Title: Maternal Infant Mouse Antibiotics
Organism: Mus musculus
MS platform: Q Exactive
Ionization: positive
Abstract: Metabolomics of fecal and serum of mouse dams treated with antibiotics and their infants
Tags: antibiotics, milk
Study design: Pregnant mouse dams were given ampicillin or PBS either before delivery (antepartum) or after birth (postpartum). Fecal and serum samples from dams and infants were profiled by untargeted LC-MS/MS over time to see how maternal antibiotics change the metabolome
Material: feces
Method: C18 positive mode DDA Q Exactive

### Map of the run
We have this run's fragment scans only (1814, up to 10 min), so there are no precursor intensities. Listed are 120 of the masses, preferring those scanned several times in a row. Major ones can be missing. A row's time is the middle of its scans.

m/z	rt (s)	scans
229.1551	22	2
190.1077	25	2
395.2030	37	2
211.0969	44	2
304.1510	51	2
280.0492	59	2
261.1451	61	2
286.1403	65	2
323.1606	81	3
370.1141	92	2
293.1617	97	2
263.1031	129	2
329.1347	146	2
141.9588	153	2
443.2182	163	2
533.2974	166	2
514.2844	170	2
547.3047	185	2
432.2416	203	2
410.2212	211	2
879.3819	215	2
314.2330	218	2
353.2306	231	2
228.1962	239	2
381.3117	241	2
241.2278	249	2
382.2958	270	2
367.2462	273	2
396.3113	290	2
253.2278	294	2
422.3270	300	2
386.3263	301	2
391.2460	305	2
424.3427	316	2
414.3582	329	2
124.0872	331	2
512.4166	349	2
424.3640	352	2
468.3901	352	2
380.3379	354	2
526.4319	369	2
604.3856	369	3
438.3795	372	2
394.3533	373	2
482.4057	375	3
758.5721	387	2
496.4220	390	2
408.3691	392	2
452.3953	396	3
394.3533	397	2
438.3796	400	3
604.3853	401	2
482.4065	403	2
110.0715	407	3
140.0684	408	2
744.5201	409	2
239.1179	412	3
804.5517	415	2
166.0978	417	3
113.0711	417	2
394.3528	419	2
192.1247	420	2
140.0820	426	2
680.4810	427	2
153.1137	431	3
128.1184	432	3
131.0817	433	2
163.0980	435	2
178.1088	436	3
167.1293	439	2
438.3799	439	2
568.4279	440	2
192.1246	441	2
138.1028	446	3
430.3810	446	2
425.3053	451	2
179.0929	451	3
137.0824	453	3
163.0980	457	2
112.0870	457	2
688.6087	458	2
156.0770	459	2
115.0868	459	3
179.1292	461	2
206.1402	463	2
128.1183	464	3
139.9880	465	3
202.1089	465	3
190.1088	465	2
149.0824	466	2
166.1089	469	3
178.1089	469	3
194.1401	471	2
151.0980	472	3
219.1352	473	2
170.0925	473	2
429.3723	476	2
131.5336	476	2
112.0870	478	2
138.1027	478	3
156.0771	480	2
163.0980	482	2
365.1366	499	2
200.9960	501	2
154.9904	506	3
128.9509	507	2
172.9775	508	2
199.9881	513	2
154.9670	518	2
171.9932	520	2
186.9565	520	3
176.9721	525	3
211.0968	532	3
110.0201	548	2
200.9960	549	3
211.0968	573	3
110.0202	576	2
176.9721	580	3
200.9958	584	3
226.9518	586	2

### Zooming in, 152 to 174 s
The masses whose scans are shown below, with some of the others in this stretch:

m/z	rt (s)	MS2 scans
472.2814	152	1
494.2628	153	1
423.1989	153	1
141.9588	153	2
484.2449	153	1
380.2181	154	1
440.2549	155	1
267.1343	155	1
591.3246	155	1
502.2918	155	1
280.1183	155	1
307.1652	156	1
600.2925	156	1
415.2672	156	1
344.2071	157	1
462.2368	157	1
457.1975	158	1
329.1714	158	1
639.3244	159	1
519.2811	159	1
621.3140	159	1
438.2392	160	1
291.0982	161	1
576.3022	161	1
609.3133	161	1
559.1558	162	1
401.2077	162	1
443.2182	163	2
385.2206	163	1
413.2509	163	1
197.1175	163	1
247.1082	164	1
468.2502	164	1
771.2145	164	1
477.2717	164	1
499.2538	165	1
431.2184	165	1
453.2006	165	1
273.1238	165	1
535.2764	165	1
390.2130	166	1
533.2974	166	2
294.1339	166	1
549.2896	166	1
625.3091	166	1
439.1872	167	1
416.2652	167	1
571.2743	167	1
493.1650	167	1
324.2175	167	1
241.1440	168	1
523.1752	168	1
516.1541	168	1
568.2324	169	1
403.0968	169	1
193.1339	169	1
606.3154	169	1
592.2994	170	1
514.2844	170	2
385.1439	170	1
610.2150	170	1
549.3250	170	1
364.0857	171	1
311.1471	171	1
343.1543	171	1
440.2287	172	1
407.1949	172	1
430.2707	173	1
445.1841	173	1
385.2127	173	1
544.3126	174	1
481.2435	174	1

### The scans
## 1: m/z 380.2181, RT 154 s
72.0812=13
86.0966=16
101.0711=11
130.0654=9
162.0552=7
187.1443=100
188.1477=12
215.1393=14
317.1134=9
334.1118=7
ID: Ion C19H30N3O5+, likely [M+H]+ of C19H29N3O5; structure open. (p = 0.95). Likely class: Polypeptides.
Chance of each structure for C19H29N3O5 [M+H]+:
0.44 Thr-Ile-Phe, CCC(C)C(NC(=O)C(N)C(C)O)C(=O)NC(Cc1ccccc1)C(=O)O
0.07 Thr-Leu-Phe, CC(C)CC(NC(=O)C(N)C(C)O)C(=O)NC(Cc1ccccc1)C(=O)O
0.49 none of these
Annotated peaks:
m/z 72.0812 C4H10N+
m/z 86.0966 C5H12N+
m/z 101.0711 C4H9N2O+
m/z 130.0654 C9H8N+
m/z 162.0552 C9H8NO2+
m/z 187.1443 C9H19N2O2+
m/z 215.1393 C10H19N2O3+

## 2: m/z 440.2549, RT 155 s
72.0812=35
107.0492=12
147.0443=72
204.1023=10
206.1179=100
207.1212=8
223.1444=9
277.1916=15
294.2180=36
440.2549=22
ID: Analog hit: Dicoumaroyl Spermidine | O=C(C=Cc1ccc(O)cc1)NCCCCNCCCNC(=O)C=Cc1ccc(O)cc1 | [M+H]+ | delta +2.0157 | +H2. That gives C25H33N3O4 ([M+H]+). Treat the relationship as a lead only.
Annotated peaks:
m/z 72.0812 C4H10N+
m/z 147.0443 C9H7O2+
m/z 204.1023 C12H14NO2+
m/z 206.1179 C12H16NO2+
m/z 223.1444 C12H19N2O2+
m/z 277.1916 C16H25N2O2+
m/z 294.2180 C16H28N3O2+
m/z 440.2549 C25H34N3O4+ precursor

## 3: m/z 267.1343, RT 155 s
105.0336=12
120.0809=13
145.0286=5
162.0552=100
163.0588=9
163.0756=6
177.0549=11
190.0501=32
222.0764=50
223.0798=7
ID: The ion is C13H19N2O4+. (p = 0.97).
Annotated peaks:
m/z 105.0336 C7H5O+
m/z 120.0809 C8H10N+
m/z 145.0286 C9H5O2+
m/z 162.0552 C9H8NO2+
m/z 163.0756 C10H11O2+
m/z 177.0549 C10H9O3+
m/z 190.0501 C10H8NO3+
m/z 222.0764 C11H12NO4+

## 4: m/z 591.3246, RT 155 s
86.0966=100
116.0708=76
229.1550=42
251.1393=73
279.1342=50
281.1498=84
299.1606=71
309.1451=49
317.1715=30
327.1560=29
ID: Ion C26H47N4O11+, likely [M+H]+ of C26H46N4O11; structure open. (p = 0.76).
Annotated peaks:
m/z 86.0966 C5H12N+
m/z 116.0708 C5H10NO2+
m/z 229.1550 C11H21N2O3+
m/z 251.1393 C13H19N2O3+
m/z 279.1342 C14H19N2O4+
m/z 281.1498 C14H21N2O4+
m/z 299.1606 C14H23N2O5+
m/z 309.1451 C15H21N2O5+
m/z 317.1715 C14H25N2O6+
m/z 327.1560 C15H23N2O6+

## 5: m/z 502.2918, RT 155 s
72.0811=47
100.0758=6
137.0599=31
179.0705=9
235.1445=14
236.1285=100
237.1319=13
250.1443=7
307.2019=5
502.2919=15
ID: Ion C27H40N3O6+, likely [M+H]+ of C27H39N3O6; structure open. (p = 0.98). Likely class: Phenols.
Chance of each structure for C27H39N3O6 [M+H]+:
0.16 COc1cc(CCC(=O)NCCCCNCCCNC(=O)CCc2ccc(O)c(OC)c2)ccc1O (in silico)
0.03 COc1ccc(CCC(=O)NCCCCNCCCNC(=O)CCc2ccc(OC)c(O)c2)cc1O (in silico)
0.81 none of these
Annotated peaks:
m/z 72.0811 C4H10N+
m/z 100.0758 C5H10NO+
m/z 137.0599 C8H9O2+
m/z 179.0705 C10H11O3+
m/z 235.1445 C13H19N2O2+
m/z 236.1285 C13H18NO3+
m/z 250.1443 C14H20NO3+
m/z 307.2019 C17H27N2O3+
m/z 502.2919 C27H40N3O6+ precursor

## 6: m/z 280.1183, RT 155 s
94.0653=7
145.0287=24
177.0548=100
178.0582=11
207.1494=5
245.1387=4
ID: The ion is C14H18NO5+. (p = 0.96).
Annotated peaks:
m/z 94.0653 C6H8N+
m/z 145.0287 C9H5O2+
m/z 177.0548 C10H9O3+

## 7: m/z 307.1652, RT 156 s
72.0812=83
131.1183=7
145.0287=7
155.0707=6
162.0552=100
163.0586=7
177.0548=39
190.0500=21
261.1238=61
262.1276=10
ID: Ion formula probably C16H23N2O4+. This scan alone may not settle the call. (p = 0.64).
Annotated peaks:
m/z 72.0812 C4H10N+
m/z 131.1183 C6H15N2O+
m/z 145.0287 C9H5O2+
m/z 155.0707 C8H11O3+
m/z 162.0552 C9H8NO2+
m/z 177.0548 C10H9O3+
m/z 190.0500 C10H8NO3+
m/z 261.1238 C14H17N2O3+

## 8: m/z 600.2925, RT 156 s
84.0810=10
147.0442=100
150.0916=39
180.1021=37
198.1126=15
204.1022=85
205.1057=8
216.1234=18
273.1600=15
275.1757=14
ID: Ion C31H42N3O9+, likely [M+H]+ of C31H41N3O9; structure open. (p = 0.87).
Annotated peaks:
m/z 84.0810 C5H10N+
m/z 147.0442 C9H7O2+
m/z 150.0916 C9H12NO+
m/z 180.1021 C10H14NO2+
m/z 198.1126 C10H16NO3+
m/z 204.1022 C12H14NO2+
m/z 216.1234 C10H18NO4+
m/z 273.1600 C16H21N2O2+
m/z 275.1757 C16H23N2O2+

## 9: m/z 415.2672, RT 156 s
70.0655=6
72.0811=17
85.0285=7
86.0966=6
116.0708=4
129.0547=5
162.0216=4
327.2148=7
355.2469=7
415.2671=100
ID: Neutral losses: C2H4O2 to 355.2469. By mass alone: 129.0547 C6H9O3+, 116.0708 C5H10NO2+, 86.0966 C5H12N+, 85.0285 C4H5O2+, 72.0811 C4H10N+, 70.0655 C4H8N+. No formula scored well. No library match.

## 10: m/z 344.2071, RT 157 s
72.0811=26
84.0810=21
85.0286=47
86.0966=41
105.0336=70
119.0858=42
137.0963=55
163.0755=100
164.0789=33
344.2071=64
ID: [M+H]+ of CAR 10:2;O2, C17H29NO6 (rule-based lipid annotation).
Annotated peaks:
m/z 72.0811 C4H10N+
m/z 84.0810 C5H10N+
m/z 85.0286 C4H5O2+
m/z 86.0966 C5H12N+
m/z 105.0336 C7H5O+
m/z 119.0858 C9H11+
m/z 137.0963 C9H13O+
m/z 163.0755 C10H11O2+
m/z 344.2071 C17H30NO6+ precursor

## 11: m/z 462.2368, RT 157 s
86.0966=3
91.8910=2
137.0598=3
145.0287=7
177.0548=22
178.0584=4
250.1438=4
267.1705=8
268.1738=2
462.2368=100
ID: Comes out with scan 2, and the two masses fit one molecule, C25H33N3O4, as [M+H]+ there and [M+Na]+ here. So this ion is probably C25H33N3NaO4+.
Annotated peaks:
m/z 86.0966 C5H12N+
m/z 137.0598 C8H9O2+
m/z 145.0287 C9H5O2+
m/z 177.0548 C10H9O3+
m/z 250.1438 C14H20NO3+
m/z 267.1705 C14H23N2O3+
m/z 462.2368 C25H33N3NaO4+ precursor

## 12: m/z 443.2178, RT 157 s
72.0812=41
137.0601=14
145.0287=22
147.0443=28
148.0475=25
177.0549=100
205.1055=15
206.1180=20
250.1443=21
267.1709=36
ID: Ion formula probably C24H31N2O6+. (p = 0.86).
Annotated peaks:
m/z 72.0812 C4H10N+
m/z 137.0601 C8H9O2+
m/z 145.0287 C9H5O2+
m/z 147.0443 C9H7O2+
m/z 177.0549 C10H9O3+
m/z 206.1180 C12H16NO2+
m/z 250.1443 C14H20NO3+
m/z 267.1709 C14H23N2O3+

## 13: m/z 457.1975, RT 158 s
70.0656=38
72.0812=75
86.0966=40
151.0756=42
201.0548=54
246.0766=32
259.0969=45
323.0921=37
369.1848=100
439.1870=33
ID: Ion C24H29N2O7+, likely [M+H]+ of C24H28N2O7; structure open. This scan alone may not settle the call. (p = 0.72).
Chance of each structure for C24H28N2O7 [M+H]+:
0.11 COc1cc(C2c3cc(O)c(OC)cc3C=C(C(=O)O)C2C(=O)NCCCCN)ccc1O (in silico)
0.89 none of these
Annotated peaks:
m/z 70.0656 C4H8N+
m/z 72.0812 C4H10N+
m/z 86.0966 C5H12N+
m/z 151.0756 C9H11O2+
m/z 201.0548 C12H9O3+
m/z 246.0766 C13H12NO4+
m/z 259.0969 C15H15O4+
m/z 323.0921 C19H15O5+
m/z 439.1870 C24H27N2O6+

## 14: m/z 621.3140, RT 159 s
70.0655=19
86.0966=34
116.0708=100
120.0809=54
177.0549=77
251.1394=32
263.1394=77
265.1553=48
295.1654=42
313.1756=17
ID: Ion C30H45N4O10+, likely [M+H]+ of C30H44N4O10; structure open. (p = 0.88). Likely class: Carboxylic acids and derivatives.
Chance of each structure for C30H44N4O10 [M+H]+:
0.08 CC=C(NCC(=O)C(O)C(O)C(O)CO)C(=O)NC(CC(C)C)C(=O)NC(Cc1ccccc1)C(=O)N1CCCC1C(=O)O (in silico)
0.06 CC=C(NCC(=O)C(O)C(O)C(O)CO)C(=O)NC(C(=O)NC(Cc1ccccc1)C(=O)N1CCCC1C(=O)O)C(C)CC (in silico)
0.86 none of these
Annotated peaks:
m/z 70.0655 C4H8N+
m/z 86.0966 C5H12N+
m/z 116.0708 C5H10NO2+
m/z 120.0809 C8H10N+
m/z 177.0549 C10H9O3+
m/z 251.1394 C13H19N2O3+
m/z 263.1394 C14H19N2O3+
m/z 265.1553 C14H21N2O3+
m/z 295.1654 C15H23N2O4+
m/z 313.1756 C15H25N2O5+

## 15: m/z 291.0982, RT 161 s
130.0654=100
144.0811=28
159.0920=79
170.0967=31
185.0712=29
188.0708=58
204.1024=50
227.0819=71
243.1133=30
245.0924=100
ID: Tentatively Malonyltryptophan, O=C(O)CC(=O)NC(Cc1c[nH]c2ccccc12)C(=O)O (C14H14N2O5, [M+H]+). (p = 0.66). Likely class: Carboxylic acids and derivatives.
Chance of each structure for C14H14N2O5 [M+H]+:
0.66 Malonyltryptophan, O=C(O)CC(=O)NC(Cc1c[nH]c2ccccc12)C(=O)O
0.34 none of these
Annotated peaks:
m/z 130.0654 C9H8N+
m/z 144.0811 C10H10N+
m/z 159.0920 C10H11N2+
m/z 170.0967 C12H12N+
m/z 185.0712 C11H9N2O+
m/z 188.0708 C11H10NO2+
m/z 204.1024 C12H14NO2+
m/z 227.0819 C13H11N2O2+
m/z 245.0924 C13H13N2O3+

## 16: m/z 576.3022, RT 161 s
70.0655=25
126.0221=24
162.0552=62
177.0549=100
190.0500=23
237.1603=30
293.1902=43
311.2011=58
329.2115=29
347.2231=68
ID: Ion formula probably C27H46NO12+. (p = 0.73).
Annotated peaks:
m/z 162.0552 C9H8NO2+
m/z 177.0549 C10H9O3+
m/z 190.0500 C10H8NO3+
m/z 293.1902 C21H25O+
m/z 311.2011 C21H27O2+
m/z 347.2231 C21H31O4+

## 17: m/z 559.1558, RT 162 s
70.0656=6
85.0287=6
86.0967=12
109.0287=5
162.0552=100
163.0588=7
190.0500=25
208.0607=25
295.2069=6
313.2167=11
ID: By mass alone: 109.0287 C6H5O2+, 86.0967 C5H12N+, 85.0287 C4H5O2+, 70.0656 C4H8N+. No formula scored well. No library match.

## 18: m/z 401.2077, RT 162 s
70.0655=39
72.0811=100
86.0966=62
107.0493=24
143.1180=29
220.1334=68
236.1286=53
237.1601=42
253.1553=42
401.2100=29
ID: Ion C22H29N2O5+, likely [M+H]+ of C22H28N2O5; structure open. (p = 0.84).
Chance of each structure for C22H28N2O5 [M+H]+:
0.22 O=C(CCc1ccc(O)cc1)NCCCCNC(=O)CCc1ccc(O)c(O)c1 (in silico)
0.78 none of these
Annotated peaks:
m/z 70.0655 C4H8N+
m/z 72.0811 C4H10N+
m/z 86.0966 C5H12N+
m/z 107.0493 C7H7O+
m/z 143.1180 C7H15N2O+
m/z 220.1334 C13H18NO2+
m/z 236.1286 C13H18NO3+
m/z 237.1601 C13H21N2O2+
m/z 253.1553 C13H21N2O3+
m/z 401.2100 C22H29N2O5+ precursor

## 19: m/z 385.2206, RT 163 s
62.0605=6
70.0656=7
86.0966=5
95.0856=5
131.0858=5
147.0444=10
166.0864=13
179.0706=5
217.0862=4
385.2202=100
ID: By mass alone: 131.0858 C10H11+, 95.0856 C7H11+, 86.0966 C5H12N+, 70.0656 C4H8N+, 62.0605 C2H8NO+. No formula scored well. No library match.

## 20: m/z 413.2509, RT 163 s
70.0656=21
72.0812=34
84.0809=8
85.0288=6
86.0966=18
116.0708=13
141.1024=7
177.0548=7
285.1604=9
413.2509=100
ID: By mass alone: 141.1024 C7H13N2O+, 116.0708 C5H10NO2+, 86.0966 C5H12N+, 85.0288 C4H5O2+, 84.0809 C5H10N+, 72.0812 C4H10N+, 70.0656 C4H8N+. Ranked ion formulas (unconfirmed): C18H33N6O5+, score 0.10. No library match.

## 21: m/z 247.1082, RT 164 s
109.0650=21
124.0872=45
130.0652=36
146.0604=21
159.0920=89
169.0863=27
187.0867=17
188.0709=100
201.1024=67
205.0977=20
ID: Tentatively N-Acetyltryptophan, CC(=O)NC(Cc1c[nH]c2ccccc12)C(=O)O (C13H14N2O3, [M+H]+). (p = 0.54). Likely class: Carboxylic acids and derivatives.
Chance of each structure for C13H14N2O3 [M+H]+:
0.54 N-Acetyltryptophan, CC(=O)NC(Cc1c[nH]c2ccccc12)C(=O)O
0.46 none of these
Annotated peaks:
m/z 109.0650 C7H9O+
m/z 130.0652 C9H8N+
m/z 146.0604 C9H8NO+
m/z 159.0920 C10H11N2+
m/z 169.0863 C9H13O3+
m/z 187.0867 C11H11N2O+
m/z 188.0709 C11H10NO2+
m/z 201.1024 C12H13N2O+
m/z 205.0977 C11H13N2O2+

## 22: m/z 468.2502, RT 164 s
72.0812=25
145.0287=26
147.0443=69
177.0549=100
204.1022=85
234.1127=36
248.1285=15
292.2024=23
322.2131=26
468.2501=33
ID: [M+H]+ of C26H33N3O5; a weak lead is COc1cc(C=CC(=O)NCCCCN(CCCN)C(=O)C=Cc2ccc(O)cc2)ccc1O or something close to it. (p = 0.53). Likely class: Cinnamic acids and derivatives.
Chance of each structure for C26H33N3O5 [M+H]+:
0.12 COc1cc(C=CC(=O)NCCCCN(CCCN)C(=O)C=Cc2ccc(O)cc2)ccc1O
0.11 COc1cc(C=CC(=O)NCCCCNCCCNC(=O)C=Cc2ccc(O)cc2)ccc1O
0.10 COc1cc(C=CC(=O)N(CCCCN)CCCNC(=O)C=Cc2ccc(O)cc2)ccc1O
0.05 COc1cc(C=CC(=O)NCCCNCCCCNC(=O)C=Cc2ccc(O)cc2)ccc1O
0.62 none of these
Annotated peaks:
m/z 72.0812 C4H10N+
m/z 145.0287 C9H5O2+
m/z 147.0443 C9H7O2+
m/z 177.0549 C10H9O3+
m/z 204.1022 C12H14NO2+
m/z 234.1127 C13H16NO3+
m/z 248.1285 C14H18NO3+
m/z 292.2024 C16H26N3O2+
m/z 322.2131 C17H28N3O3+
m/z 468.2501 C26H34N3O5+ precursor

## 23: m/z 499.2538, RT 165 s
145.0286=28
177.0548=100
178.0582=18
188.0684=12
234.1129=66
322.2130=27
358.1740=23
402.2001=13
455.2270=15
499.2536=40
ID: Ion C24H36N4NaO6+, likely [M+Na]+ of C24H36N4O6; structure open. This scan alone may not settle the call. (p = 0.90).
Chance of each structure for C24H36N4O6 [M+Na]+:
0.08 CCC(C)C(N)C(=O)NC(C(=O)NC(Cc1ccccc1)C(=O)N1CCCC1C(=O)O)C(C)O (in silico)
0.03 CCC(C)C(NC(=O)C(N)C(C)O)C(=O)NC(Cc1ccccc1)C(=O)N1CCCC1C(=O)O (in silico)
0.89 none of these
Annotated peaks:
m/z 145.0286 C9H5O2+
m/z 177.0548 C10H9O3+
m/z 188.0684 C9H11NNaO2+
m/z 234.1129 C13H16NO3+
m/z 322.2130 C17H28N3O3+
m/z 358.1740 C17H25N3NaO4+
m/z 402.2001 C19H29N3NaO5+
m/z 455.2270 C22H32N4NaO5+
m/z 499.2536 C24H36N4NaO6+ precursor

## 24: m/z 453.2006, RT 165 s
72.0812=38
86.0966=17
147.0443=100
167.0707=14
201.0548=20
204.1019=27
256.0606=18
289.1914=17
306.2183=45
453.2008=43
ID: Ion C23H30N2NaO6+, likely [M+Na]+ of C23H30N2O6; structure open. (p = 0.88). Likely class: Phenols. This ion alone may not settle the call.
Annotated peaks:
m/z 72.0812 C4H10N+
m/z 86.0966 C5H12N+
m/z 147.0443 C9H7O2+
m/z 167.0707 C9H11O3+
m/z 201.0548 C12H9O3+
m/z 204.1019 C12H14NO2+
m/z 256.0606 C14H10NO4+
m/z 289.1914 C17H25N2O2+
m/z 453.2008 C23H30N2NaO6+ precursor

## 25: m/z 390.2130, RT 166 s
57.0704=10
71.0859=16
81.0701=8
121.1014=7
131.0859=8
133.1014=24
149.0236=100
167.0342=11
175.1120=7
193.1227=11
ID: Ion formula probably C18H32NO8+. This spectrum alone may not be enough to confirm it. (p = 0.60).
Annotated peaks:
m/z 57.0704 C4H9+
m/z 71.0859 C5H11+
m/z 81.0701 C6H9+
m/z 121.1014 C9H13+
m/z 131.0859 C10H11+
m/z 133.1014 C10H13+
m/z 149.0236 C8H5O3+
m/z 167.0342 C8H7O4+
m/z 175.1120 C12H15O+
m/z 193.1227 C12H17O2+

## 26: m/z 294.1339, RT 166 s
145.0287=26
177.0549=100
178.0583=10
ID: The ion is C15H20NO5+. (p = 1.00).
Annotated peaks:
m/z 145.0287 C9H5O2+
m/z 177.0549 C10H9O3+

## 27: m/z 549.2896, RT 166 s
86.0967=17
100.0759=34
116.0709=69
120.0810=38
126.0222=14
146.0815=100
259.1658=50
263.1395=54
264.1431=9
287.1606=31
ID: By mass alone: 146.0815 C6H12NO3+, 120.0810 C8H10N+, 116.0709 C5H10NO2+, 100.0759 C5H10NO+, 86.0967 C5H12N+. No formula scored well. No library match.

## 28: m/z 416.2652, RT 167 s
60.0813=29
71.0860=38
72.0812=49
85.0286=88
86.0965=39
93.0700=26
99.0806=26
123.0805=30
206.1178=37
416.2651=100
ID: A weak lead: CAR 14:2;O3, C21H37NO7, [M+H]+. This scan alone may not settle the call. (p = 0.54).
Annotated peaks:
m/z 60.0813 C3H10N+
m/z 71.0860 C5H11+
m/z 72.0812 C4H10N+
m/z 85.0286 C4H5O2+
m/z 86.0965 C5H12N+
m/z 93.0700 C7H9+
m/z 99.0806 C6H11O+
m/z 123.0805 C8H11O+
m/z 206.1178 C12H16NO2+
m/z 416.2651 C21H38NO7+ precursor

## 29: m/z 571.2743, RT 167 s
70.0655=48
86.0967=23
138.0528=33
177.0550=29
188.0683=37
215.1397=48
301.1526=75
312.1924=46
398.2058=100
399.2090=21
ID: Ion C27H40N4NaO8+, likely [M+Na]+ of C27H40N4O8; structure open. (p = 0.88). Likely class: Carboxylic acids and derivatives. This ion alone may not settle the call.
Annotated peaks:
m/z 70.0655 C4H8N+
m/z 86.0967 C5H12N+
m/z 138.0528 C5H9NNaO2+
m/z 177.0550 C10H9O3+
m/z 188.0683 C9H11NNaO2+
m/z 215.1397 C10H19N2O3+
m/z 301.1526 C15H22N2NaO3+
m/z 312.1924 C15H26N3O4+
m/z 398.2058 C20H29N3NaO4+

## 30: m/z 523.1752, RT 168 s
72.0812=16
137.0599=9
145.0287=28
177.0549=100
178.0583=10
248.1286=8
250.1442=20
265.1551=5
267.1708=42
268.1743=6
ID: Ion C24H31N2O9S+, likely [M+H]+ of C24H30N2O9S; structure open. (p = 0.96). Likely class: Cinnamic acids and derivatives.
Chance of each structure for C24H30N2O9S [M+H]+:
0.18 COc1cc(CCC(=O)NCCCCNC(=O)C=Cc2ccc(OS(=O)(=O)O)c(OC)c2)ccc1O (in silico)
0.82 none of these
Annotated peaks:
m/z 72.0812 C4H10N+
m/z 137.0599 C8H9O2+
m/z 145.0287 C9H5O2+
m/z 177.0549 C10H9O3+
m/z 248.1286 C14H18NO3+
m/z 250.1442 C14H20NO3+
m/z 265.1551 C14H21N2O3+
m/z 267.1708 C14H23N2O3+

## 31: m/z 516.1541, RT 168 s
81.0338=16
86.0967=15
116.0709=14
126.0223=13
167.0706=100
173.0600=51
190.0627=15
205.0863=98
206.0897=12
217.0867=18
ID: Ion formula probably C22H30NO11S+. (p = 0.78).
Annotated peaks:
m/z 81.0338 C5H5O+
m/z 86.0967 C5H12N+
m/z 116.0709 C5H10NO2+
m/z 126.0223 C2H8NO3S+
m/z 167.0706 C9H11O3+
m/z 173.0600 C11H9O2+
m/z 190.0627 C11H10O3+•
m/z 205.0863 C12H13O3+
m/z 217.0867 C13H13O3+

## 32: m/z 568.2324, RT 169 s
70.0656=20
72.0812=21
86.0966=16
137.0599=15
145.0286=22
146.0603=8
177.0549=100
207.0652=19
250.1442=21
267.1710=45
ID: By mass alone: 137.0599 C8H9O2+, 86.0966 C5H12N+, 72.0812 C4H10N+, 70.0656 C4H8N+. No formula scored well. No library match.

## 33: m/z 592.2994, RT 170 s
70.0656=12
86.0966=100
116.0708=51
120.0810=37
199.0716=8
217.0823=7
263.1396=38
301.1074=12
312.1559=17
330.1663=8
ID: Ion C28H42N5O9+, likely [M+H]+ of C28H41N5O9; structure open. (p = 0.99). Likely class: Polypeptides.
Chance of each structure for C28H41N5O9 [M+H]+:
0.15 CCC(C)C(NC(=O)C(NC(=O)C(N)CC(=O)O)C(C)O)C(=O)NC(Cc1ccccc1)C(=O)N1CCCC1C(=O)O (in silico)
0.85 none of these
Annotated peaks:
m/z 70.0656 C4H8N+
m/z 86.0966 C5H12N+
m/z 116.0708 C5H10NO2+
m/z 120.0810 C8H10N+
m/z 199.0716 C8H11N2O4+
m/z 217.0823 C8H13N2O5+
m/z 263.1396 C14H19N2O3+
m/z 301.1074 C17H17O5+
m/z 312.1559 C14H22N3O5+
m/z 330.1663 C14H24N3O6+

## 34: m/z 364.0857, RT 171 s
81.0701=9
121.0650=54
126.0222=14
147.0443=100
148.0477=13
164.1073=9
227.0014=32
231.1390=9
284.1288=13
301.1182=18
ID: Ion C17H18NO6S+, likely [M+H]+ of C17H17NO6S; structure open. (p = 0.94).
Chance of each structure for C17H17NO6S [M+H]+:
0.20 O=C(C=Cc1ccc(OS(=O)(=O)O)cc1)NCCc1ccc(O)cc1 (in silico)
0.80 none of these
Annotated peaks:
m/z 81.0701 C6H9+
m/z 121.0650 C8H9O+
m/z 126.0222 C2H8NO3S+
m/z 147.0443 C9H7O2+
m/z 164.1073 C10H14NO+
m/z 227.0014 C9H7O5S+
m/z 284.1288 C17H18NO3+

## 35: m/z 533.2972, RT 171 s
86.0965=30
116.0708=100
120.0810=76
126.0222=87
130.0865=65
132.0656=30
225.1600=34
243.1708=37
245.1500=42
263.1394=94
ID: Ion C27H41N4O7+, likely [M+H]+ of C27H40N4O7; structure open. (p = 0.89).
Annotated peaks:
m/z 86.0965 C5H12N+
m/z 116.0708 C5H10NO2+
m/z 120.0810 C8H10N+
m/z 130.0865 C6H12NO2+
m/z 132.0656 C5H10NO3+
m/z 225.1600 C12H21N2O2+
m/z 243.1708 C12H23N2O3+
m/z 245.1500 C11H21N2O4+
m/z 263.1394 C14H19N2O3+

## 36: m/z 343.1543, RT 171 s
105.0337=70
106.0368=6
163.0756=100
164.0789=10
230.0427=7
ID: Tentatively Di(propylene glycol) dibenzoate, CC(COCC(C)OC(=O)c1ccccc1)OC(=O)c1ccccc1 (C20H22O5, [M+H]+). (p = 0.59). Likely class: Benzene and substituted derivatives.
Chance of each structure for C20H22O5 [M+H]+:
0.59 Di(propylene glycol) dibenzoate, CC(COCC(C)OC(=O)c1ccccc1)OC(=O)c1ccccc1
0.11 2-(2-benzoyloxypropoxy)propyl benzoate, CC(COC(=O)c1ccccc1)OCC(C)OC(=O)c1ccccc1
0.10 3-(3-benzoyloxypropoxy)propyl benzoate, O=C(OCCCOCCCOC(=O)c1ccccc1)c1ccccc1
0.09 2-(1-benzoyloxypropan-2-yloxy)propyl benzoate, CC(COC(=O)c1ccccc1)OC(C)COC(=O)c1ccccc1
0.11 none of these
Annotated peaks:
m/z 105.0337 C7H5O+
m/z 163.0756 C10H11O2+

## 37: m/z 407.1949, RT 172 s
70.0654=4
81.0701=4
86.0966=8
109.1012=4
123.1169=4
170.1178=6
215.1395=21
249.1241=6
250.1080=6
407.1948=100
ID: Ion C22H28N2NaO4+, likely [M+Na]+ of C22H28N2O4; structure open. This ion alone may not settle the call. (p = 0.91).
Annotated peaks:
m/z 70.0654 C4H8N+
m/z 81.0701 C6H9+
m/z 86.0966 C5H12N+
m/z 109.1012 C8H13+
m/z 123.1169 C9H15+
m/z 170.1178 C9H16NO2+
m/z 215.1395 C10H19N2O3+
m/z 249.1241 C13H17N2O3+
m/z 250.1080 C13H16NO4+
m/z 407.1948 C22H28N2NaO4+ precursor

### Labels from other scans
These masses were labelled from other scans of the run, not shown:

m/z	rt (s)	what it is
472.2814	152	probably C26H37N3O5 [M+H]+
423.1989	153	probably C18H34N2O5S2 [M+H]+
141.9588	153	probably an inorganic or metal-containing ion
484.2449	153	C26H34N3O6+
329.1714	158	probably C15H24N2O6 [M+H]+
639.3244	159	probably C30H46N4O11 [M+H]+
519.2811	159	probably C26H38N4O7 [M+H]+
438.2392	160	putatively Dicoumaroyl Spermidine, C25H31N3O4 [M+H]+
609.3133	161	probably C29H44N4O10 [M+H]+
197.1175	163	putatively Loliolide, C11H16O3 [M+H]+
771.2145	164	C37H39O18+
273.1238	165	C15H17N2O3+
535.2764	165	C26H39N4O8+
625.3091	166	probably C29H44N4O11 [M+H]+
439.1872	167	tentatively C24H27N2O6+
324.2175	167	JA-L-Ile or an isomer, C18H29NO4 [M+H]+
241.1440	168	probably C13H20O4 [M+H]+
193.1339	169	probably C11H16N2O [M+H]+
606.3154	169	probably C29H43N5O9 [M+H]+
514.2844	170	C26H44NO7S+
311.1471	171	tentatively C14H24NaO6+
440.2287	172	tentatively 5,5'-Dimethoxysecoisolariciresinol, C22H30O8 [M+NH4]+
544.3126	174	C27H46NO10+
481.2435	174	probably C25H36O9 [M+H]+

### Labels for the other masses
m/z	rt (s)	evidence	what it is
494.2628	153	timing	probably [M+Na]+ of the molecule that gives 472.2814 (C26H37N3O5)
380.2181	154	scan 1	probably C19H29N3O5 [M+H]+
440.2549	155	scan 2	probably C25H33N3O4 [M+H]+
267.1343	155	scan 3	C13H19N2O4+
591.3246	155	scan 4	probably C26H46N4O11 [M+H]+
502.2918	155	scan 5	probably C27H39N3O6 [M+H]+
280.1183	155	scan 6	C14H18NO5+
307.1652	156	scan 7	tentatively C16H23N2O4+
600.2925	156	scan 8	probably C31H41N3O9 [M+H]+
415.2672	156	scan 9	no label
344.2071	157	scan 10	CAR 10:2;O2, C17H29NO6 [M+H]+
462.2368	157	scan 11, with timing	probably [M+Na]+ of the molecule that gives 440.2549 (C25H33N3O4)
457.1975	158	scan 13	probably C24H28N2O7 [M+H]+
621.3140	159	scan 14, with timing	probably [M+H-H2O]+ of the molecule that gives 639.3244 (C30H46N4O11)
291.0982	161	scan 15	tentatively Malonyltryptophan, C14H14N2O5 [M+H]+
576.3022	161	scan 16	tentatively C27H46NO12+
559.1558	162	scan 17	no label
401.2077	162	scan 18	probably C22H28N2O5 [M+H]+
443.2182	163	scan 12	tentatively C24H31N2O6+
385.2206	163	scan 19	no label
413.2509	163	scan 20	no label
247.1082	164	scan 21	tentatively N-Acetyltryptophan, C13H14N2O3 [M+H]+
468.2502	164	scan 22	tentatively COc1cc(C=CC(=O)NCCCCN(CCCN)C(=O)C=Cc2ccc(O)cc2)ccc1O or an isomer, C26H33N3O5 [M+H]+
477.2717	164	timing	probably [M+H]+ of the molecule that gives 499.2538 (C24H36N4O6)
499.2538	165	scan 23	probably C24H36N4O6 [M+Na]+
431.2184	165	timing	probably [M+H]+ of the molecule that gives 453.2006 (C23H30N2O6)
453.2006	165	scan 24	probably C23H30N2O6 [M+Na]+
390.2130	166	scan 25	tentatively C18H32NO8+
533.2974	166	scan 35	probably C27H40N4O7 [M+H]+
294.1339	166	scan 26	C15H20NO5+
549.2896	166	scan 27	no label
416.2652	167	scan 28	tentatively CAR 14:2;O3, C21H37NO7 [M+H]+
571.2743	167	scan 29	probably C27H40N4O8 [M+Na]+
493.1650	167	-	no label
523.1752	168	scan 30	probably C24H30N2O9S [M+H]+
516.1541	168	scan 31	tentatively C22H30NO11S+
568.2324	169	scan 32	no label
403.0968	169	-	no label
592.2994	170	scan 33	probably C28H41N5O9 [M+H]+
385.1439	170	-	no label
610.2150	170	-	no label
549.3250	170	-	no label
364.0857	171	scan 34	probably C17H17NO6S [M+H]+
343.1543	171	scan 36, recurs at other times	tentatively Di(propylene glycol) dibenzoate, C20H22O5 [M+H]+, usually a lab contaminant (perhaps background, or a peak's tail)
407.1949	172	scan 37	probably C22H28N2O4 [M+Na]+
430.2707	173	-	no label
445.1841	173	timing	probably [M+Na]+ of the molecule that gives 440.2287 (tentatively 5,5'-Dimethoxysecoisolariciresinol)
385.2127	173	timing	probably [M+H]+ of the molecule that gives 407.1949 (C22H28N2O4)

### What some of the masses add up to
- At 152 s, 2 masses probably come from one molecule, C26H37N3O5: 472.2814 [M+H]+ and 494.2628 [M+Na]+.
- At 155 s, 2 masses probably come from one molecule, C25H33N3O4: 440.2549 [M+H]+ and 462.2368 [M+Na]+.
- At 159 s, 2 masses probably come from one molecule, C30H46N4O11: 639.3244 [M+H]+ and 621.3140 [M+H-H2O]+.
- At 165 s, 2 masses probably come from one molecule, C24H36N4O6: 499.2538 [M+Na]+ and 477.2717 [M+H]+.
- At 165 s, 2 masses probably come from one molecule, C23H30N2O6: 453.2006 [M+Na]+ and 431.2184 [M+H]+.
- At 172 s, 2 masses probably come from one molecule, tentatively 5,5'-Dimethoxysecoisolariciresinol (C22H30O8): 440.2287 [M+NH4]+ and 445.1841 [M+Na]+.
- At 172 s, 2 masses probably come from one molecule, C22H28N2O4: 407.1949 [M+Na]+ and 385.2127 [M+H]+.